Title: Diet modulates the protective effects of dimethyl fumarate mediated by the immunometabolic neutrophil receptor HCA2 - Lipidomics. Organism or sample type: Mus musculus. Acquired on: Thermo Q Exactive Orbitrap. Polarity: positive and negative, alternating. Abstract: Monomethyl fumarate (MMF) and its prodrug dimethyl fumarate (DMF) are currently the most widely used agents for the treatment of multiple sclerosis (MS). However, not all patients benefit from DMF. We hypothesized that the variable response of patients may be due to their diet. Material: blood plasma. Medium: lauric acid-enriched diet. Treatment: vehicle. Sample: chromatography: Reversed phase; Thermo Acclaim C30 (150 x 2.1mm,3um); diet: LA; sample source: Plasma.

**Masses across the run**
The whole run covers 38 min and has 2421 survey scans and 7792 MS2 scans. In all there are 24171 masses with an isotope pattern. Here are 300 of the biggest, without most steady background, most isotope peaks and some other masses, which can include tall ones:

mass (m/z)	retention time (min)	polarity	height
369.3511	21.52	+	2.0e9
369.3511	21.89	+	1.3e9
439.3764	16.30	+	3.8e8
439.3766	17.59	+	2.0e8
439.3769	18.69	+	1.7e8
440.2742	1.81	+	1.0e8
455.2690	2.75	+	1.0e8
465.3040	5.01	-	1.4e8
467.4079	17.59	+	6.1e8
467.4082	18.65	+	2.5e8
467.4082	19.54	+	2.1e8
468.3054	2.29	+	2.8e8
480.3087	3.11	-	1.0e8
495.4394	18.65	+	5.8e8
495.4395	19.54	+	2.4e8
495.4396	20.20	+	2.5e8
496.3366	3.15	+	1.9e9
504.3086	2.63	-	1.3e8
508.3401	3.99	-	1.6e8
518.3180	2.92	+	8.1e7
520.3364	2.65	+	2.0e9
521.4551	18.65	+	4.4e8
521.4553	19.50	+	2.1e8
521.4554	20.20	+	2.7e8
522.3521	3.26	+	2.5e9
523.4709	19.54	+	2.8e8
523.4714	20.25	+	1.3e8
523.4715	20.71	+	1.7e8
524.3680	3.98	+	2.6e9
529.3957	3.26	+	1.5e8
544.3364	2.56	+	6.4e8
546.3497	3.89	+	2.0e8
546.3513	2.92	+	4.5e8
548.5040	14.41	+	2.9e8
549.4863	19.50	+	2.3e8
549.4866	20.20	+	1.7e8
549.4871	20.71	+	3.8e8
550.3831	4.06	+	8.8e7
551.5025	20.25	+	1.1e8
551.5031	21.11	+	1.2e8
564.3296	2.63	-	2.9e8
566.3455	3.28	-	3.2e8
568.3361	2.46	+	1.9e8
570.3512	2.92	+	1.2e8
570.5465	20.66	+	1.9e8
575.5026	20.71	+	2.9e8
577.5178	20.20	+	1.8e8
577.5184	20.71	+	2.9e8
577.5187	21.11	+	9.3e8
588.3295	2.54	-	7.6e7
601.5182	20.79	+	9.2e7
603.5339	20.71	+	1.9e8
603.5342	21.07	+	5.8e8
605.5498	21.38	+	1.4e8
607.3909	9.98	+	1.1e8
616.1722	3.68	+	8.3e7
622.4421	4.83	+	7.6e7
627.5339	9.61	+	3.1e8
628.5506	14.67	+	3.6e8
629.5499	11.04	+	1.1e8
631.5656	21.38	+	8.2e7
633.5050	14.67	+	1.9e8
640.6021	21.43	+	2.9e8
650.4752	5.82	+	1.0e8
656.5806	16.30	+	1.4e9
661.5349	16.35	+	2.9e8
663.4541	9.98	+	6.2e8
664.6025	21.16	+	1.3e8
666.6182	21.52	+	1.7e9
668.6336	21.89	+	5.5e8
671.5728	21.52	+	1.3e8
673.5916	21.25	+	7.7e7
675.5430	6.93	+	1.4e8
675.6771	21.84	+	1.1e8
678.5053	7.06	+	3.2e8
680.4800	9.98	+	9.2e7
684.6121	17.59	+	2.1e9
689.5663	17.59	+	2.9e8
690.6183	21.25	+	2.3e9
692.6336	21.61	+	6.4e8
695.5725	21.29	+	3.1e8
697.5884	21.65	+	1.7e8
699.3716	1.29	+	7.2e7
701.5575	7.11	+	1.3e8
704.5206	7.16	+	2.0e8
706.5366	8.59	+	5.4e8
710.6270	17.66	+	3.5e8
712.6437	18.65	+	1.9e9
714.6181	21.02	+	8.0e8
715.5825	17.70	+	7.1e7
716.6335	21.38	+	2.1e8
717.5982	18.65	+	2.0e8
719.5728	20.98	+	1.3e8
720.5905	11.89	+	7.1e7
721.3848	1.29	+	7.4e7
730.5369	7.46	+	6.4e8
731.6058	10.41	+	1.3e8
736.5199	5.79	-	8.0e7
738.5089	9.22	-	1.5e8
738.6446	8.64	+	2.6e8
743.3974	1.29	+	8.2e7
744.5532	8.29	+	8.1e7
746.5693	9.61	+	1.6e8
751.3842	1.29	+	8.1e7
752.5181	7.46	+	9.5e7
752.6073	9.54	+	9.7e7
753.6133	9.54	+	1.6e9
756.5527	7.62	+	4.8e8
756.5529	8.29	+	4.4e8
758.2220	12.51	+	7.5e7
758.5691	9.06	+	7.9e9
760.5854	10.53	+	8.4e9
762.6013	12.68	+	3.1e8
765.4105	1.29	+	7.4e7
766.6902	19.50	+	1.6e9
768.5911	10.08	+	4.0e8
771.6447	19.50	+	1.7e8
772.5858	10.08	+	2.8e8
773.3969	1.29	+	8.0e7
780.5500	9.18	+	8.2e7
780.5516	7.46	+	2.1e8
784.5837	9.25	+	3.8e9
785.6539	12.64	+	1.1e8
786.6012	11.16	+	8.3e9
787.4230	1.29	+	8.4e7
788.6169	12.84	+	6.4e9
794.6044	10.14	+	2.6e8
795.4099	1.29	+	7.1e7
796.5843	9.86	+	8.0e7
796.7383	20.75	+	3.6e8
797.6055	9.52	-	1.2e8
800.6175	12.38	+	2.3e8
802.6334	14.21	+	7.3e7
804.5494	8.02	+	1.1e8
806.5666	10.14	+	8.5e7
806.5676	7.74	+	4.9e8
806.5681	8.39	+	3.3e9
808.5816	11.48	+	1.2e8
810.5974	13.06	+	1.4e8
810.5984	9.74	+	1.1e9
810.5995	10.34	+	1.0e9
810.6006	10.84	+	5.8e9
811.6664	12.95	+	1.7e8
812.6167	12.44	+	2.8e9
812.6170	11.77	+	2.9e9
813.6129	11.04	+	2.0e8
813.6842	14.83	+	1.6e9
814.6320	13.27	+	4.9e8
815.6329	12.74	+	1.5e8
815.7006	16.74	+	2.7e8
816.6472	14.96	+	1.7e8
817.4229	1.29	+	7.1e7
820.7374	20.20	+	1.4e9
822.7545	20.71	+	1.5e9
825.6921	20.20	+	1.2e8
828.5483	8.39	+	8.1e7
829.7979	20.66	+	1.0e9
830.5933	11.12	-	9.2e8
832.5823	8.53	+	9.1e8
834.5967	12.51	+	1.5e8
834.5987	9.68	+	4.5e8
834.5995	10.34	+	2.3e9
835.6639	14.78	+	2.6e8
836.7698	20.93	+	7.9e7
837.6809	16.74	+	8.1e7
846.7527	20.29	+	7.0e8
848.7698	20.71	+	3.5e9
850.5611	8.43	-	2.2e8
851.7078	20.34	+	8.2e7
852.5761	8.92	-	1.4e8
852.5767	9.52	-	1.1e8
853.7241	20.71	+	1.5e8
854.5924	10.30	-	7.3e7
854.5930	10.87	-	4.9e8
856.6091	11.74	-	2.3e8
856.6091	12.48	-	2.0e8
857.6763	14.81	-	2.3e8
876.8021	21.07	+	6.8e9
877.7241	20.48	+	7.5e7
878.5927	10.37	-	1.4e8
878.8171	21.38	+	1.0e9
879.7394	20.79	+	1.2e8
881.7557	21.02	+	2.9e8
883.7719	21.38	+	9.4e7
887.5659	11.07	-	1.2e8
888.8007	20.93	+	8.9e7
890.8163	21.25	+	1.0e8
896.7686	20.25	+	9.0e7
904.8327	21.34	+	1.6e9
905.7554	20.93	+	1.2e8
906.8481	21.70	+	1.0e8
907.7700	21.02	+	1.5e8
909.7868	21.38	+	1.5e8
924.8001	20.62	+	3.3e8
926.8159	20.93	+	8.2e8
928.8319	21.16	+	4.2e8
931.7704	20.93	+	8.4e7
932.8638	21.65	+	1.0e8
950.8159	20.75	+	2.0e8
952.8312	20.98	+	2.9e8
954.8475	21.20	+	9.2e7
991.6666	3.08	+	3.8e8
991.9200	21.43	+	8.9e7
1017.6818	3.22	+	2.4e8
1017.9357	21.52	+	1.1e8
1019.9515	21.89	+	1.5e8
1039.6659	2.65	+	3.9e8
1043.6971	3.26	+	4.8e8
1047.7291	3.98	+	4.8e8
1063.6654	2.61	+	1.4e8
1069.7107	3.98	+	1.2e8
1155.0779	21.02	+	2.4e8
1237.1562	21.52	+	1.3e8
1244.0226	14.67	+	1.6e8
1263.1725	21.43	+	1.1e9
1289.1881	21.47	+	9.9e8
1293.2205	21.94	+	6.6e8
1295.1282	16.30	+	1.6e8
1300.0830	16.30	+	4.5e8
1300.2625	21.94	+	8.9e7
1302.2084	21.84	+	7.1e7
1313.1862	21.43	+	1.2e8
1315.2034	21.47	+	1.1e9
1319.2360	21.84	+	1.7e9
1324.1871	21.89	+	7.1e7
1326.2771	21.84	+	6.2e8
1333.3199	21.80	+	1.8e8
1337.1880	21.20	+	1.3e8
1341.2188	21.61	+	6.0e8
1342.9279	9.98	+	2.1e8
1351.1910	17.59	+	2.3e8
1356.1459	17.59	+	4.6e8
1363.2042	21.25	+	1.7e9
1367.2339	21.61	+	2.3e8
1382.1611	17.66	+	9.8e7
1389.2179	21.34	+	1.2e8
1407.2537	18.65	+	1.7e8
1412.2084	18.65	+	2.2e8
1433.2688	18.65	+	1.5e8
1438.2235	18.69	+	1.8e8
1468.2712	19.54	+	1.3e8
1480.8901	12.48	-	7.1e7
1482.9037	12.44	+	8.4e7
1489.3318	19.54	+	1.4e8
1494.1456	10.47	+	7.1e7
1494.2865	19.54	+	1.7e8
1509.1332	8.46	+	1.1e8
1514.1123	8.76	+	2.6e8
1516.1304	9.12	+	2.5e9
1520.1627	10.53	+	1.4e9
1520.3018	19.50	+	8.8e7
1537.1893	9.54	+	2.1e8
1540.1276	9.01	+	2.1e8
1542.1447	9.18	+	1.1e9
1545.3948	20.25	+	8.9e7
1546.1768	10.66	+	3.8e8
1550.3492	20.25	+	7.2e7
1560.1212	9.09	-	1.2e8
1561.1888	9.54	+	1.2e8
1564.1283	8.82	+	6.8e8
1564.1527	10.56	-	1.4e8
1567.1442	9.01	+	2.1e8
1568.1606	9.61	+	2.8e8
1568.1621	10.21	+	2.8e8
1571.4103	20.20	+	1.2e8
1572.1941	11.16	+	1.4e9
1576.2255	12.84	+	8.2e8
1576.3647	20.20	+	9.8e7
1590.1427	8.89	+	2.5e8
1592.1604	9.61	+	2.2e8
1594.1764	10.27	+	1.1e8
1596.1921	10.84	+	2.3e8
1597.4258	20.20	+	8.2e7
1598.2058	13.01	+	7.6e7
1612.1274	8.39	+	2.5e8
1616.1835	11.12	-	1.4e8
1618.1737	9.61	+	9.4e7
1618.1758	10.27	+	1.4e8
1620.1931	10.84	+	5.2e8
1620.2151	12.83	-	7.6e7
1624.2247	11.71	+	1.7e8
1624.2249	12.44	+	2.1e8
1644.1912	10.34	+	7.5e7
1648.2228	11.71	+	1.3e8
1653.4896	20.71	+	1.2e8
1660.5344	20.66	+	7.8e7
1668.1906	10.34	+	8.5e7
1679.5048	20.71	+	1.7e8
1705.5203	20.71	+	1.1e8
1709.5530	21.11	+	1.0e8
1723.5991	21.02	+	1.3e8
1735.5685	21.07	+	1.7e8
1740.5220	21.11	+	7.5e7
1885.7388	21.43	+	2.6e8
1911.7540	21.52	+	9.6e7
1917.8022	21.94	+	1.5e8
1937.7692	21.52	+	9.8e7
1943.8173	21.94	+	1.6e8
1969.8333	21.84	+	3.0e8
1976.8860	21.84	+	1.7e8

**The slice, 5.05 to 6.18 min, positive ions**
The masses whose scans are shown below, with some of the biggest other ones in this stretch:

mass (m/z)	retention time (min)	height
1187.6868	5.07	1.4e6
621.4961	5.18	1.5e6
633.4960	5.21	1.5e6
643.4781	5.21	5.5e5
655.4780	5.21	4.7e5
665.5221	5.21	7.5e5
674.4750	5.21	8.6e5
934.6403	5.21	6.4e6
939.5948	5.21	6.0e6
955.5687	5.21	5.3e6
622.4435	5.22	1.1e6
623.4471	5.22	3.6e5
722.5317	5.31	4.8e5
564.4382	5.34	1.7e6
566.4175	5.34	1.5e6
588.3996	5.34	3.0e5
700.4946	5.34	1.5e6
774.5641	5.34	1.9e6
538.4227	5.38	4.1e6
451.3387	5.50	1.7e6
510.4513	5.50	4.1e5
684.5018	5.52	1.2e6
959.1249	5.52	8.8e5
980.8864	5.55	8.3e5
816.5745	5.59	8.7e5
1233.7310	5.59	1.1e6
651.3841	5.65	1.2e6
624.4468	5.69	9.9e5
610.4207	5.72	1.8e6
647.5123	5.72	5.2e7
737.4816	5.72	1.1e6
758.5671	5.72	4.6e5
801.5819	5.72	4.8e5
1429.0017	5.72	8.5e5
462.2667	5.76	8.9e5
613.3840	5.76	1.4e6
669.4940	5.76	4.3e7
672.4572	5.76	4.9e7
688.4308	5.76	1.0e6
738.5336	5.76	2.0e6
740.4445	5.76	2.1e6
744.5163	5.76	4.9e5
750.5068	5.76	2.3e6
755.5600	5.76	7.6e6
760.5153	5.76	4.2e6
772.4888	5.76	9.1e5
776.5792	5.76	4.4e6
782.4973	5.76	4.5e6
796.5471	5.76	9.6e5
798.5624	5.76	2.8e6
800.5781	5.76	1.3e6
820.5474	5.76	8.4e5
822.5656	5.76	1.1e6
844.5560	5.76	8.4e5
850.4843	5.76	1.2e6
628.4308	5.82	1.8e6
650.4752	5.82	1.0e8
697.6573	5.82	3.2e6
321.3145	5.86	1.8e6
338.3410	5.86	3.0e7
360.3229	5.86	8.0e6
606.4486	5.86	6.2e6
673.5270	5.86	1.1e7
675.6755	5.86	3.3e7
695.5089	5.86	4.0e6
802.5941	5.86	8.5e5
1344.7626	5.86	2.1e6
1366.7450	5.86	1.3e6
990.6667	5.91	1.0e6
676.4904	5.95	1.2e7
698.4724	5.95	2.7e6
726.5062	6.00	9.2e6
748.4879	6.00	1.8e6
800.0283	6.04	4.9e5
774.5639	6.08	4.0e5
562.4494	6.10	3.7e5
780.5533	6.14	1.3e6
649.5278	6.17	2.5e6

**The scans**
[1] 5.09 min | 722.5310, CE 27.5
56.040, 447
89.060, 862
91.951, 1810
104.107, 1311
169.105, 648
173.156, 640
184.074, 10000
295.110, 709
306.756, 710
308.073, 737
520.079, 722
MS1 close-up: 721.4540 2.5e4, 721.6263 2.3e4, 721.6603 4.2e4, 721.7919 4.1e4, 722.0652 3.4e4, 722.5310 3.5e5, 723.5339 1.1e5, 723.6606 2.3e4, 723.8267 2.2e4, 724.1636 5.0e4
Small ions: 173.156 C10H21O2+, 104.107 C5H14NO+, 89.060 C4H9O2+.

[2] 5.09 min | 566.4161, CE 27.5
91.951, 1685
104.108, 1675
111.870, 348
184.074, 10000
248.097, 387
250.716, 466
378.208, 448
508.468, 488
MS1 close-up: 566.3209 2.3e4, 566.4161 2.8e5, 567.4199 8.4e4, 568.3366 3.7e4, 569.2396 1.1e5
LPC 21:0, C29H60NO7P, [M+H]+; lysophosphatidylcholine by its class-specific fragments. Branching and the place of the chain on the backbone are not determined.
Annotated peaks: 104.108 C5H14NO+ | 184.074 C5H15NO4P+

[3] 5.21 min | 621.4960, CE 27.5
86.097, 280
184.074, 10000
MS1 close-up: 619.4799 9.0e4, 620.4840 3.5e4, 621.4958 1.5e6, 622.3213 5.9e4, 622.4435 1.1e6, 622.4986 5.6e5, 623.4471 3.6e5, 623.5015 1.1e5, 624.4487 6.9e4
SM 28:0;O2, C33H69N2O6P, [M+H]+; sphingomyelin by its class-specific fragments. Sum composition; the individual chains are not resolved.
Annotated peaks: 184.074 C5H15NO4P+

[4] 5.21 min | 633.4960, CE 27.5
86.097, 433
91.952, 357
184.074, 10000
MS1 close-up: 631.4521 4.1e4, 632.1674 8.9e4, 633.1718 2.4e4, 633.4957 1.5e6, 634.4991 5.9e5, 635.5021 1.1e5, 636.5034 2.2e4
Likely formula C34H69N2O6P ([M+H]+, ion C34H70N2O6P+). Class: Sphingolipids.
Annotated peaks: 86.097 C5H12N+ | 184.074 C5H15NO4P+

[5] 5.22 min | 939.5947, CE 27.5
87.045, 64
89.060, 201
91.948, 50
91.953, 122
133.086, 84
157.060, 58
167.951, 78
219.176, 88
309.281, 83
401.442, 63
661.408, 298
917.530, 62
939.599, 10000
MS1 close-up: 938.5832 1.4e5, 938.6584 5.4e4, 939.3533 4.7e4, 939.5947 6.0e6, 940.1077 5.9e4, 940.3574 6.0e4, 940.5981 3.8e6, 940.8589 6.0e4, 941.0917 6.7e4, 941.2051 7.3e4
Tentatively CC(C)(C)c1cc(CCC(=O)OCC(CO)(COC(=O)CCc2cc(C(C)(C)C)c(O)c(C(C)(C)C)c2)COC(=O)CCc2cc(C(C)(C)C)c(O)c(C(C)(C)C)c2)cc(C(C)(C)C)c1O (C56H84O10, [M+Na]+).
Candidates for C56H84O10 [M+Na]+, with the chance of each: CC(C)(C)c1cc(CCC(=O)OCC(CO)(COC(=O)CCc2cc(C(C)(C)C)c(O)c(C(C)(C)C)c2)COC(=O)CCc2cc(C(C)(C)C)c(O)c(C(C)(C)C)c2)cc(C(C)(C)C)c1O, p=0.64 | other, p=0.36
Annotated peaks: 87.045 C4H7O2+ | 219.176 C15H23O+ | 309.281 C20H37O2+ | 939.599 C56H84NaO10+ (precursor)

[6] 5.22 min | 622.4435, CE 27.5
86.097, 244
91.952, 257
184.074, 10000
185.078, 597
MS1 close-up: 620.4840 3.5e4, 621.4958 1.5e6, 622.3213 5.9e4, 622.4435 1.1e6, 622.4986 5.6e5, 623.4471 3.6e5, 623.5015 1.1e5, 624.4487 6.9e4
PC 24:0, C32H64NO8P, [M+H]+; phosphatidylcholine by its class-specific fragments.
Annotated peaks: 184.074 C5H15NO4P+

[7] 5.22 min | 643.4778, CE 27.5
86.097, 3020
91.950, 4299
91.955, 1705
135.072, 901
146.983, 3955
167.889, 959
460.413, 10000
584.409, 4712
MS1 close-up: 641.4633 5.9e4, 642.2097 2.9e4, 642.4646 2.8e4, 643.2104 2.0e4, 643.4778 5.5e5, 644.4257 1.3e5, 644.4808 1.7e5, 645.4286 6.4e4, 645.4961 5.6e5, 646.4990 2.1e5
Elutes with scan 3, and together they fit one molecule, C33H69N2O6P, as [M+H]+ there and [M+Na]+ here. [M+Na]+ of SM 28:0;O2, C33H69N2O6P.
Annotated peaks: 86.097 C5H12N+ | 146.983 C2H5NaO4P+ | 584.409 C30H60NNaO6P+ (loss of C3H9N)

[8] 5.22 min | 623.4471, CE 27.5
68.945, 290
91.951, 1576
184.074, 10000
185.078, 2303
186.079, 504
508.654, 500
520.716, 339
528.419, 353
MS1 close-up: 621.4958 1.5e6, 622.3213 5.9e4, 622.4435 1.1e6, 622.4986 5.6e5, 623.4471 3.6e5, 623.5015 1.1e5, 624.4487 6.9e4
[M+H]+ of PC 24:0, C32H64NO8P. What was isolated is the M+1 isotope of that ion.

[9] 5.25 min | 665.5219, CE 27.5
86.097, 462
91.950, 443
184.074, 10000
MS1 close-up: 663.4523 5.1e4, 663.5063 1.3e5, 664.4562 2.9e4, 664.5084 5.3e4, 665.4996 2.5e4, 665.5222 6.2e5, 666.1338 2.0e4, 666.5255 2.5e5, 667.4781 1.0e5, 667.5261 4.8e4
Likely the lipid SM 30:0;O3 (C35H73N2O7P, [M+H]+).
Annotated peaks: 86.097 C5H12N+ | 184.074 C5H15NO4P+

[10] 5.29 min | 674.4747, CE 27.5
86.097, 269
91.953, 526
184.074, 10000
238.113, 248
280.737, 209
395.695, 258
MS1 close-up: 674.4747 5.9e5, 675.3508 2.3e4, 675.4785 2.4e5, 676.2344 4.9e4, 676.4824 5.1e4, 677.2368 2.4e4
[M+H]+ of PC 28:2, C36H68NO8P (rule-based lipid annotation).
Annotated peaks: 184.074 C5H15NO4P+

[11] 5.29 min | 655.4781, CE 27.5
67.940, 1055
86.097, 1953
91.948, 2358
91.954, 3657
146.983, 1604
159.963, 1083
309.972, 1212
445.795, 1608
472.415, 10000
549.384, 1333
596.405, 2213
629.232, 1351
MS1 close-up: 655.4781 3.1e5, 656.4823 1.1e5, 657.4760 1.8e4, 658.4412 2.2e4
Elutes with scan 4, and the two masses fit one molecule, C34H69N2O6P, as [M+H]+ there and [M+Na]+ here. Likely the lipid SM 29:1;O2 (C34H69N2O6P, [M+Na]+).
Annotated peaks: 86.097 C5H12N+ | 146.983 C2H5NaO4P+ | 596.405 C31H60NNaO6P+ (loss of C3H9N)

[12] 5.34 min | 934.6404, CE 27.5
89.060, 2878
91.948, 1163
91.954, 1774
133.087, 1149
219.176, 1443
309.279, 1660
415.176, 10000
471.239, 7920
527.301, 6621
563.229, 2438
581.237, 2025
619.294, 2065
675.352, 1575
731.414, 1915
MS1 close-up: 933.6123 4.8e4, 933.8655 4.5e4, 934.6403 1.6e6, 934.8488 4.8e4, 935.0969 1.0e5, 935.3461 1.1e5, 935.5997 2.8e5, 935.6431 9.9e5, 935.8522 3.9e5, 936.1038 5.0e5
Comes out with scan 5, and the two masses fit one molecule, C56H84O10, as [M+Na]+ there and [M+NH4]+ here. Tentatively CC(C)(C)c1cc(CCC(=O)OCC(CO)(COC(=O)CCc2cc(C(C)(C)C)c(O)c(C(C)(C)C)c2)COC(=O)CCc2cc(C(C)(C)C)c(O)c(C(C)(C)C)c2)cc(C(C)(C)C)c1O (C56H84O10, [M+NH4]+).
Candidates for C56H84O10 [M+NH4]+, with the chance of each: CC(C)(C)c1cc(CCC(=O)OCC(CO)(COC(=O)CCc2cc(C(C)(C)C)c(O)c(C(C)(C)C)c2)COC(=O)CCc2cc(C(C)(C)C)c(O)c(C(C)(C)C)c2)cc(C(C)(C)C)c1O, p=0.67 | other, p=0.33
Annotated peaks: 219.176 C15H23O+ | 309.279 C20H37O2+ | 415.176 C23H27O7+ | 471.239 C27H35O7+ | 527.301 C31H43O7+ | 581.237 C32H37O10+

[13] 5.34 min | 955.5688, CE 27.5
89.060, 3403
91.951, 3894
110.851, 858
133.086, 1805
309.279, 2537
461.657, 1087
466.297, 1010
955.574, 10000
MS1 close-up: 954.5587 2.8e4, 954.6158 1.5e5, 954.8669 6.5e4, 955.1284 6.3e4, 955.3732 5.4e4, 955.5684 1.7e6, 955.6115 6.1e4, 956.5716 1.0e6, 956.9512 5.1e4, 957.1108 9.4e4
Elutes with scan 5, and the two masses fit one molecule, C56H84O10, as [M+Na]+ there and [M+K]+ here. That would make the ion C56H84KO10+.
Annotated peaks: 309.279 C20H37O2+ | 955.574 C56H84KO10+ (precursor)

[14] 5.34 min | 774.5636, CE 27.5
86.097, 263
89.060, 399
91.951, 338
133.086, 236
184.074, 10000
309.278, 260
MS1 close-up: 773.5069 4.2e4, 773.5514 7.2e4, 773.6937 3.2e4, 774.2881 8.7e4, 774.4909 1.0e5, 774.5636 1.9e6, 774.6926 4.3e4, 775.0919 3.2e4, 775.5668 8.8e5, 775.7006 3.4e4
Likely the lipid PC 34:2;O (C42H80NO9P, [M+H]+).
Annotated peaks: 184.074 C5H15NO4P+

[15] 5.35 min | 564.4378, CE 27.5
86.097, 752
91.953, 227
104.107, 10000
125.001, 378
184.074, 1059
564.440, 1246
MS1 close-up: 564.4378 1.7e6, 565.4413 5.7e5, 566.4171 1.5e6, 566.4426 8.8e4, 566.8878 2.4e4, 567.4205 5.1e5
Likely formula C30H62NO6P ([M+H]+, ion C30H63NO6P+).
Annotated peaks: 86.097 C5H12N+ | 104.107 C5H14NO+ | 184.074 C5H15NO4P+ | 564.440 C30H63NO6P+ (precursor)

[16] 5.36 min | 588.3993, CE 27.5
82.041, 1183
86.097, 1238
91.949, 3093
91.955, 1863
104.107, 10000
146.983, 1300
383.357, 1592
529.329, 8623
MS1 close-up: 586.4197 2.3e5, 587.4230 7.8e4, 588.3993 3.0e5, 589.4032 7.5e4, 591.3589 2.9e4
This mass peaks at the same time as that of scan 2, and the two masses fit one molecule, C29H60NO7P, as [M+H]+ there and [M+Na]+ here. A weak lead: LPC 21:0, C29H60NO7P, [M+Na]+.
Annotated peaks: 86.097 C5H12N+ | 104.107 C5H14NO+ | 146.983 C2H5NaO4P+ | 529.329 C26H51NaO7P+ (loss of C3H9N)

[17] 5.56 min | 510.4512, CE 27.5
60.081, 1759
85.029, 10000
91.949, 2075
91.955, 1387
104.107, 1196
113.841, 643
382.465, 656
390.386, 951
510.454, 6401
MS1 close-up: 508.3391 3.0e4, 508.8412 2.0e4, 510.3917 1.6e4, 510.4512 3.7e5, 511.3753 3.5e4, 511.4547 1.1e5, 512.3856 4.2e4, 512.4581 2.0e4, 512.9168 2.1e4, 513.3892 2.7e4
Ion formula C31H60NO4+; adduct and structure open.
Annotated peaks: 60.081 C3H10N+ | 85.029 C4H5O2+ | 104.107 C5H14NO+ | 510.454 C31H60NO4+ (precursor)

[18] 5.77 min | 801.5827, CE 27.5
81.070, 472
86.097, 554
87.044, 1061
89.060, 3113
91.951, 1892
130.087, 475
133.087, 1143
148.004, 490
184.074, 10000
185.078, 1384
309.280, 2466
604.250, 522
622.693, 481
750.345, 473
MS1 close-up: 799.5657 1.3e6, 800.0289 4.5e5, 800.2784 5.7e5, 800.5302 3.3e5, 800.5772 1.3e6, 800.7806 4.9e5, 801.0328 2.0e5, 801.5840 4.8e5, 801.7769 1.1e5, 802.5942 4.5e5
Small ions: 89.060 C4H9O2+, 87.044 C4H7O2+, 86.097 C5H12N+.

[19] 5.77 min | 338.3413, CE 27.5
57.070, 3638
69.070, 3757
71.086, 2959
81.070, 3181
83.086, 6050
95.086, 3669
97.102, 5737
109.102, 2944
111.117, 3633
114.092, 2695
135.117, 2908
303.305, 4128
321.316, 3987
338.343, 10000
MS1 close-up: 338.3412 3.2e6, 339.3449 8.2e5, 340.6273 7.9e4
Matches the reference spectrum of FA 22:1 amide: C22H43NO, ion [M+H]+. The chain is known only by its carbons and double bonds.
Annotated peaks: 57.070 C4H9+ | 69.070 C5H9+ | 71.086 C5H11+ | 81.070 C6H9+ | 83.086 C6H11+ | 95.086 C7H11+ | 97.102 C7H13+ | 109.102 C8H13+ | 111.117 C8H15+ | 114.092 C6H12NO+ | 135.117 C10H15+ | 303.305 C22H39+ (loss of H2O + NH3) | 321.316 C22H41O+ (loss of NH3) | 338.343 C22H44NO+ (precursor)

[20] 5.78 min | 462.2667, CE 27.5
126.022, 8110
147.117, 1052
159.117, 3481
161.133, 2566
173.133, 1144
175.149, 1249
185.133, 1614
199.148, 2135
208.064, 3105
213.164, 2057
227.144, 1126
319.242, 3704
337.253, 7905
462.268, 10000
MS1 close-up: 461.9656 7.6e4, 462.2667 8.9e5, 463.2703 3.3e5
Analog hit: taurohyocholic acid | CC(CCC(=O)NCCS(=O)(=O)O)C1CCC2C3C(O)C(O)C4CC(O)CCC4(C)C3CCC12C | [M+H-2H2O]+ | delta -18.0106 | -H2O. Ion formula C26H40NO4S+. Treat the relationship as a lead only.
Annotated peaks: 126.022 C2H8NO3S+ | 147.117 C11H15+ | 159.117 C12H15+ | 161.133 C12H17+ | 173.133 C13H17+ | 175.149 C13H19+ | 185.133 C14H17+ | 199.148 C15H19+ | 208.064 C7H14NO4S+ | 213.164 C16H21+ | 227.144 C16H19O+ | 319.242 C24H31+ | 337.253 C24H33O+ | 462.268 C26H40NO4S+ (precursor)

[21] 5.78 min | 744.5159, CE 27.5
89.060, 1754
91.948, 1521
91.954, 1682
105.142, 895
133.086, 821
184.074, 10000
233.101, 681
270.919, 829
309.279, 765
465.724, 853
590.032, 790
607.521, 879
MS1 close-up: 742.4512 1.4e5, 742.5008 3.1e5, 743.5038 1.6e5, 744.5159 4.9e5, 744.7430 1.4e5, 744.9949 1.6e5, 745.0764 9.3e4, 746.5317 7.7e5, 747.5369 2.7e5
A weak lead: PC 32:3;O, C40H74NO9P, [M+H]+.
Annotated peaks: 184.074 C5H15NO4P+ | 233.101 C10H17O6+ | 309.279 C20H37O2+

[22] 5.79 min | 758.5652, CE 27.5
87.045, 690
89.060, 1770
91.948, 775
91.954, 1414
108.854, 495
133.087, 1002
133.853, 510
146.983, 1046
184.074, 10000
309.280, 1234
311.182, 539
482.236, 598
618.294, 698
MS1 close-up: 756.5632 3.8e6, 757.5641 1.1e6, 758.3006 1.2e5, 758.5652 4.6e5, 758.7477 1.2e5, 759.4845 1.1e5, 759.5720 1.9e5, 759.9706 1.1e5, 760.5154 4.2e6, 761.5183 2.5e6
Tentative composition C42H81NO8P+.
Annotated peaks: 87.045 C4H7O2+ | 184.074 C5H15NO4P+ | 309.280 C20H37O2+ | 311.182 C24H23+

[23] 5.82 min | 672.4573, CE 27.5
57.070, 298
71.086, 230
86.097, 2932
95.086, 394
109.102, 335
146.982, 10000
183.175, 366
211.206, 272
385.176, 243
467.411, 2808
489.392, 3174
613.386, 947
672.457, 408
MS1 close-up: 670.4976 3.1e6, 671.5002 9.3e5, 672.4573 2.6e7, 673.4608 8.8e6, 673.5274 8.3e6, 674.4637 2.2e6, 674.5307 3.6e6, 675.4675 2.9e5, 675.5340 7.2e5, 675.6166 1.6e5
Ion formula C34H68NNaO8P+; adduct and structure open. Class: Glycerophospholipids.
Annotated peaks: 86.097 C5H12N+ | 146.982 C2H5NaO4P+ | 613.386 C31H59NaO8P+ (loss of C3H9N) | 672.457 C34H68NNaO8P+ (precursor)

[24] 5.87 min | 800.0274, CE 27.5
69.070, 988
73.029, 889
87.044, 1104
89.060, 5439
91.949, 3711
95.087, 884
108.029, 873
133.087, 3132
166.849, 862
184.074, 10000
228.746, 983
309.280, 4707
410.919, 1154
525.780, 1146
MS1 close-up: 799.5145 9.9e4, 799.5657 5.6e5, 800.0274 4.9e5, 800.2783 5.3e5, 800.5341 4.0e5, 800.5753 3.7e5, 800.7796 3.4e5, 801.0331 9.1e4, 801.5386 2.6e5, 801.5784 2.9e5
Small ions: 95.087 C7H11+, 89.060 C4H9O2+, 87.044 C4H7O2+, 73.029 C3H5O2+, 69.070 C5H9+. The spectrum may be mixed.

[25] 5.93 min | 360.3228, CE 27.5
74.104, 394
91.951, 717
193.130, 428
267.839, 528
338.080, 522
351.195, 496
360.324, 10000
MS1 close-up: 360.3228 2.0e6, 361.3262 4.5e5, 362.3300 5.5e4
Comes out with scan 19, and together they fit one molecule, C22H43NO, as [M+H]+ there and [M+Na]+ here. So this ion is probably C22H43NNaO+.

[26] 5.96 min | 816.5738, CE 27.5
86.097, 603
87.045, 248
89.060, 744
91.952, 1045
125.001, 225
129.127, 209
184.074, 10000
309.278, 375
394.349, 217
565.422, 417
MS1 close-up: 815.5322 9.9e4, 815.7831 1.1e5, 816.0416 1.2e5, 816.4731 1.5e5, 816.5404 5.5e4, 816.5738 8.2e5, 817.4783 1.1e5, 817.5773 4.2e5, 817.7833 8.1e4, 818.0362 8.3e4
Small ions: 89.060 C4H9O2+, 86.097 C5H12N+.

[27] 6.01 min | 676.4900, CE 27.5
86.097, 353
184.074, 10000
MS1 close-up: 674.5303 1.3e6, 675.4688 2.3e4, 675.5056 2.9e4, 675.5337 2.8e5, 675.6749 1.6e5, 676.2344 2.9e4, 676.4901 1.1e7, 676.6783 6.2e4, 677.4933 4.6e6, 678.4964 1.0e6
[M+H]+ of PC 28:1, C36H70NO8P.
Annotated peaks: 184.074 C5H15NO4P+

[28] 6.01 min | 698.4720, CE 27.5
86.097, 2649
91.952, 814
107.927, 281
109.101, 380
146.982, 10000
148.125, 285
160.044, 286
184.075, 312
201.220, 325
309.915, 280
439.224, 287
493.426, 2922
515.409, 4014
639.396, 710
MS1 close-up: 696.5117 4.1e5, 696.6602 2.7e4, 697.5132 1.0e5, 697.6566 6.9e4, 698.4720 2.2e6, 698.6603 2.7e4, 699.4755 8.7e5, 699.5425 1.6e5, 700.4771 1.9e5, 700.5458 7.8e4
Appears at about the same time as scan 27, and together they fit one molecule, C36H70NO8P, as [M+H]+ there and [M+Na]+ here. Likely the lipid PC 28:1 (C36H70NO8P, [M+Na]+).
Annotated peaks: 86.097 C5H12N+ | 146.982 C2H5NaO4P+ | 639.396 C33H61NaO8P+ (loss of C3H9N)

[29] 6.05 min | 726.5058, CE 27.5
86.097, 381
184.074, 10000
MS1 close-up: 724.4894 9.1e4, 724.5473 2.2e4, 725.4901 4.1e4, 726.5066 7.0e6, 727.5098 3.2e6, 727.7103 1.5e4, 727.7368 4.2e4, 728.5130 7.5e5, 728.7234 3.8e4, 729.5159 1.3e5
Likely formula C40H72NO8P ([M+H]+, ion C40H73NO8P+). Class: Glycerophospholipids.
Annotated peaks: 184.074 C5H15NO4P+

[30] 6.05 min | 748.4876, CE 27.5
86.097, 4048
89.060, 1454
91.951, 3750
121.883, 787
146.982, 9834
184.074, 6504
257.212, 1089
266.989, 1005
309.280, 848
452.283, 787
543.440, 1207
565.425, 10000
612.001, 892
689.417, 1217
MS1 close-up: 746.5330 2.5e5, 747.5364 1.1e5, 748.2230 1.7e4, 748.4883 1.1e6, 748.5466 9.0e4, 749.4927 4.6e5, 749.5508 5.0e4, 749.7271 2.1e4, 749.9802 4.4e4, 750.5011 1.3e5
Comes out with scan 29, and the two masses fit one molecule, C40H72NO8P, as [M+H]+ there and [M+Na]+ here. The ion is then C40H72NNaO8P+.
Annotated peaks: 86.097 C5H12N+ | 146.982 C2H5NaO4P+ | 257.212 C15H29O3+ | 689.417 C37H63NaO8P+ (loss of C3H9N)

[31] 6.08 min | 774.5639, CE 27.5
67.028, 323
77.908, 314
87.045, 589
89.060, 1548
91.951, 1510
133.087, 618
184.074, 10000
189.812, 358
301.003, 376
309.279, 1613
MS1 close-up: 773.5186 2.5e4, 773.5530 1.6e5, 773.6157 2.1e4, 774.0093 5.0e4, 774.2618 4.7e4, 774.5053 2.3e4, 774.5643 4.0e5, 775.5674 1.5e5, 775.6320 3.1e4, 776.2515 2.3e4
Tentative composition C42H81NO9P+. Class: Glycerophospholipids.
Annotated peaks: 87.045 C4H7O2+ | 184.074 C5H15NO4P+ | 309.279 C20H37O2+

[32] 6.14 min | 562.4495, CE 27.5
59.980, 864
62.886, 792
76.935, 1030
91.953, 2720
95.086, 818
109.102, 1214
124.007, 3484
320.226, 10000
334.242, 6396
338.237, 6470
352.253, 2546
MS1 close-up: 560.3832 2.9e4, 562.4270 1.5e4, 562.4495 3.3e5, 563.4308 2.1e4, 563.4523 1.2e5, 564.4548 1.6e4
Likely formula C31H63NO5S ([M+H]+, ion C31H64NO5S+). Class: Fatty Acyls.
Candidates for C31H63NO5S [M+H]+, with the chance of each: 3-hydroxy-2-(tetradecanoylamino)heptadecane-1-sulfonic acid, CCCCCCCCCCCCCCC(O)C(CS(=O)(=O)O)NC(=O)CCCCCCCCCCCCC, p=0.25 | 3-hydroxy-2-(pentadecanoylamino)hexadecane-1-sulfonic acid, CCCCCCCCCCCCCCC(=O)NC(CS(=O)(=O)O)C(O)CCCCCCCCCCCCC, p=0.16 | other, p=0.59
Annotated peaks: 95.086 C7H11+ | 109.102 C8H13+ | 124.007 C2H6NO3S+ | 320.226 C16H34NO3S+ | 334.242 C17H36NO3S+ | 338.237 C16H36NO4S+ | 352.253 C17H38NO4S+

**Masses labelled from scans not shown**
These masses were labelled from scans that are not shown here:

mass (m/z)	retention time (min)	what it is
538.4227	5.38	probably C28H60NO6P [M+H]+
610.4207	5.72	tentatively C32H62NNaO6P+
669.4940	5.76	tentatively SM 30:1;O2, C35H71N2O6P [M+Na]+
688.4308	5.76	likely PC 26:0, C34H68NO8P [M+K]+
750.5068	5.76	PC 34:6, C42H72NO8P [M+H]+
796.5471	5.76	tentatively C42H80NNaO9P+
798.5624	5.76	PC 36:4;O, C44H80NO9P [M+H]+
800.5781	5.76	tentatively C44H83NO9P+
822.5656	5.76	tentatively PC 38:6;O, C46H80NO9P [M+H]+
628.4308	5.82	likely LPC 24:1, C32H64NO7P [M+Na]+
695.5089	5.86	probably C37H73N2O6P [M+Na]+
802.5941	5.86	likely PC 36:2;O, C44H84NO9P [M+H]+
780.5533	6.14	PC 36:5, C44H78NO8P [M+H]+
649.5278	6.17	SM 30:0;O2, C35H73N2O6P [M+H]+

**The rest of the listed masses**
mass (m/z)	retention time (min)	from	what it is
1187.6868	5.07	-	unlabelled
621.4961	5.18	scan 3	SM 28:0;O2, C33H69N2O6P [M+H]+
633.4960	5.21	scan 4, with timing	probably [M+H]+ of the molecule that gives 655.4780 (likely SM 29:1;O2)
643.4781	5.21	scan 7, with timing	probably [M+Na]+ of the molecule that gives 621.4961 (SM 28:0;O2)
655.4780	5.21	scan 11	likely SM 29:1;O2, C34H69N2O6P [M+Na]+
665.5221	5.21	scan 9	likely SM 30:0;O3, C35H73N2O7P [M+H]+
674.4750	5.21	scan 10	PC 28:2, C36H68NO8P [M+H]+
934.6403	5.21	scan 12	tentatively CC(C)(C)c1cc(CCC(=O)OCC(CO)(COC(=O)CCc2cc(C(C)(C)C)c(O)c(C(C)(C)C)c2)COC(=O)CCc2cc(C(C)(C)C)c(O)c(C(C)(C)C)c2)cc(C(C)(C)C)c1O, C56H84O10 [M+NH4]+, usually a lab contaminant
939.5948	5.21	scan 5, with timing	probably [M+Na]+ of the molecule that gives 934.6403 (C56H84O10), usually a lab contaminant
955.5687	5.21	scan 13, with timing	probably [M+K]+ of the molecule that gives 934.6403 (C56H84O10), usually a lab contaminant
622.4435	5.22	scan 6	PC 24:0, C32H64NO8P [M+H]+
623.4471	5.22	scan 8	perhaps an isotope peak of C32H65NO8P+
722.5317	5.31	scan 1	unlabelled
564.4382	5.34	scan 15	probably C30H62NO6P [M+H]+
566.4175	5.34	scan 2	LPC 21:0, C29H60NO7P [M+H]+
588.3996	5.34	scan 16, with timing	probably [M+Na]+ of the molecule that gives 566.4175 (LPC 21:0)
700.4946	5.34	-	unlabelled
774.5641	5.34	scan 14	likely PC 34:2;O, C42H80NO9P [M+H]+
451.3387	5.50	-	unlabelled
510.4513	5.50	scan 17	C31H60NO4+
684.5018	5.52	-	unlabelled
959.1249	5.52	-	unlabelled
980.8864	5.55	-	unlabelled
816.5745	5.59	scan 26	unlabelled
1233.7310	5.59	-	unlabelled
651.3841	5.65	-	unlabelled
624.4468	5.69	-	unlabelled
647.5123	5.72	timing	probably [M+H]+ of the molecule that gives 669.4940 (tentatively SM 30:1;O2)
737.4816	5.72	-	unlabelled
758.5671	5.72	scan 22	tentatively C42H81NO8P+
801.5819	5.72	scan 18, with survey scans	probably an isotope peak of 800.5781
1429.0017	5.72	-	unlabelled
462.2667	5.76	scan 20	C26H40NO4S+
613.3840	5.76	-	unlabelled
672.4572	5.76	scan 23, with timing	probably [M+Na]+ of the molecule that gives 688.4308 (likely PC 26:0)
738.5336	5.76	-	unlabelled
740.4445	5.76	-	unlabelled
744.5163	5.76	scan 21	tentatively PC 32:3;O, C40H74NO9P [M+H]+
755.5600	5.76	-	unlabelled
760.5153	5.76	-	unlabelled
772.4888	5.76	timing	probably [M+Na]+ of the molecule that gives 750.5068 (PC 34:6)
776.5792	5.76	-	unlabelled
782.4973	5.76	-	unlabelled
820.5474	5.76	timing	probably [M+Na]+ of the molecule that gives 798.5624 (PC 36:4;O)
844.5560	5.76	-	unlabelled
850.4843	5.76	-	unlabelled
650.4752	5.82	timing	probably [M+H]+ of the molecule that gives 688.4308 (likely PC 26:0)
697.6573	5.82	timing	probably [2M+Na]+ of the molecule that gives 338.3410 (putatively FA 22:1 amide), usually a lab contaminant
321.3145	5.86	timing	probably [M+H-NH3]+ of the molecule that gives 338.3410 (putatively FA 22:1 amide), usually a lab contaminant
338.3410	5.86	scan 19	putatively FA 22:1 amide, C22H43NO [M+H]+, usually a lab contaminant
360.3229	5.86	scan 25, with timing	probably [M+Na]+ of the molecule that gives 338.3410 (putatively FA 22:1 amide), usually a lab contaminant
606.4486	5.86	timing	probably [M+H]+ of the molecule that gives 628.4308 (likely LPC 24:1)
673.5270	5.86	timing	probably [M+H]+ of the molecule that gives 695.5089 (C37H73N2O6P)
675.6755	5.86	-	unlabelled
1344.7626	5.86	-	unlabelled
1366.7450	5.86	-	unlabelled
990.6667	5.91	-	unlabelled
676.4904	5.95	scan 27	PC 28:1, C36H70NO8P [M+H]+
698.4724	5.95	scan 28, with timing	probably [M+Na]+ of the molecule that gives 676.4904 (PC 28:1)
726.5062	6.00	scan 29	probably C40H72NO8P [M+H]+
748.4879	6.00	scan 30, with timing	probably [M+Na]+ of the molecule that gives 726.5062 (C40H72NO8P)
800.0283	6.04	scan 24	unlabelled
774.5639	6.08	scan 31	tentatively C42H81NO9P+
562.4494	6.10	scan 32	probably C31H63NO5S [M+H]+

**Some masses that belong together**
- At 5.18 min, 2 masses probably come from one molecule, SM 28:0;O2 (C33H69N2O6P): 621.4961 [M+H]+ and 643.4781 [M+Na]+.
- At 5.21 min, 2 masses probably come from one molecule, likely SM 29:1;O2 (C34H69N2O6P): 655.4780 [M+Na]+ and 633.4960 [M+H]+.
- At 5.21 min, 3 masses probably come from one molecule, tentatively CC(C)(C)c1cc(CCC(=O)OCC(CO)(COC(=O)CCc2cc(C(C)(C)C)c(O)c(C(C)(C)C)c2)COC(=O)CCc2cc(C(C)(C)C)c(O)c(C(C)(C)C)c2)cc(C(C)(C)C)c1O (C56H84O10), usually a lab contaminant: 934.6403 [M+NH4]+, 939.5948 [M+Na]+ and 955.5687 [M+K]+.
- At 5.34 min, 2 masses probably come from one molecule, LPC 21:0 (C29H60NO7P): 566.4175 [M+H]+ and 588.3996 [M+Na]+.
- At 5.76 min, 2 masses probably come from one molecule, PC 36:4;O (C44H80NO9P): 798.5624 [M+H]+ and 820.5474 [M+Na]+.
- At 5.76 min, 2 masses probably come from one molecule, PC 34:6 (C42H72NO8P): 750.5068 [M+H]+ and 772.4888 [M+Na]+.
- At 5.76 min, 3 masses probably come from one molecule, likely PC 26:0 (C34H68NO8P): 688.4308 [M+K]+, 650.4752 [M+H]+ and 672.4572 [M+Na]+.
- At 5.76 min, 2 masses probably come from one molecule, tentatively SM 30:1;O2 (C35H71N2O6P): 669.4940 [M+Na]+ and 647.5123 [M+H]+.
- At 5.82 min, 2 masses probably come from one molecule, likely LPC 24:1 (C32H64NO7P): 628.4308 [M+Na]+ and 606.4486 [M+H]+.
- At 5.86 min, 4 masses probably come from one molecule, putatively FA 22:1 amide (C22H43NO), usually a lab contaminant: 338.3410 [M+H]+, 360.3229 [M+Na]+, 697.6573 [2M+Na]+ and 321.3145 [M+H-NH3]+.
- At 5.86 min, 2 masses probably come from one molecule, C37H73N2O6P: 695.5089 [M+Na]+ and 673.5270 [M+H]+.
- At 5.95 min, 2 masses probably come from one molecule, PC 28:1 (C36H70NO8P): 676.4904 [M+H]+ and 698.4724 [M+Na]+.
- At 6.00 min, 2 masses probably come from one molecule, C40H72NO8P: 726.5062 [M+H]+ and 748.4879 [M+Na]+.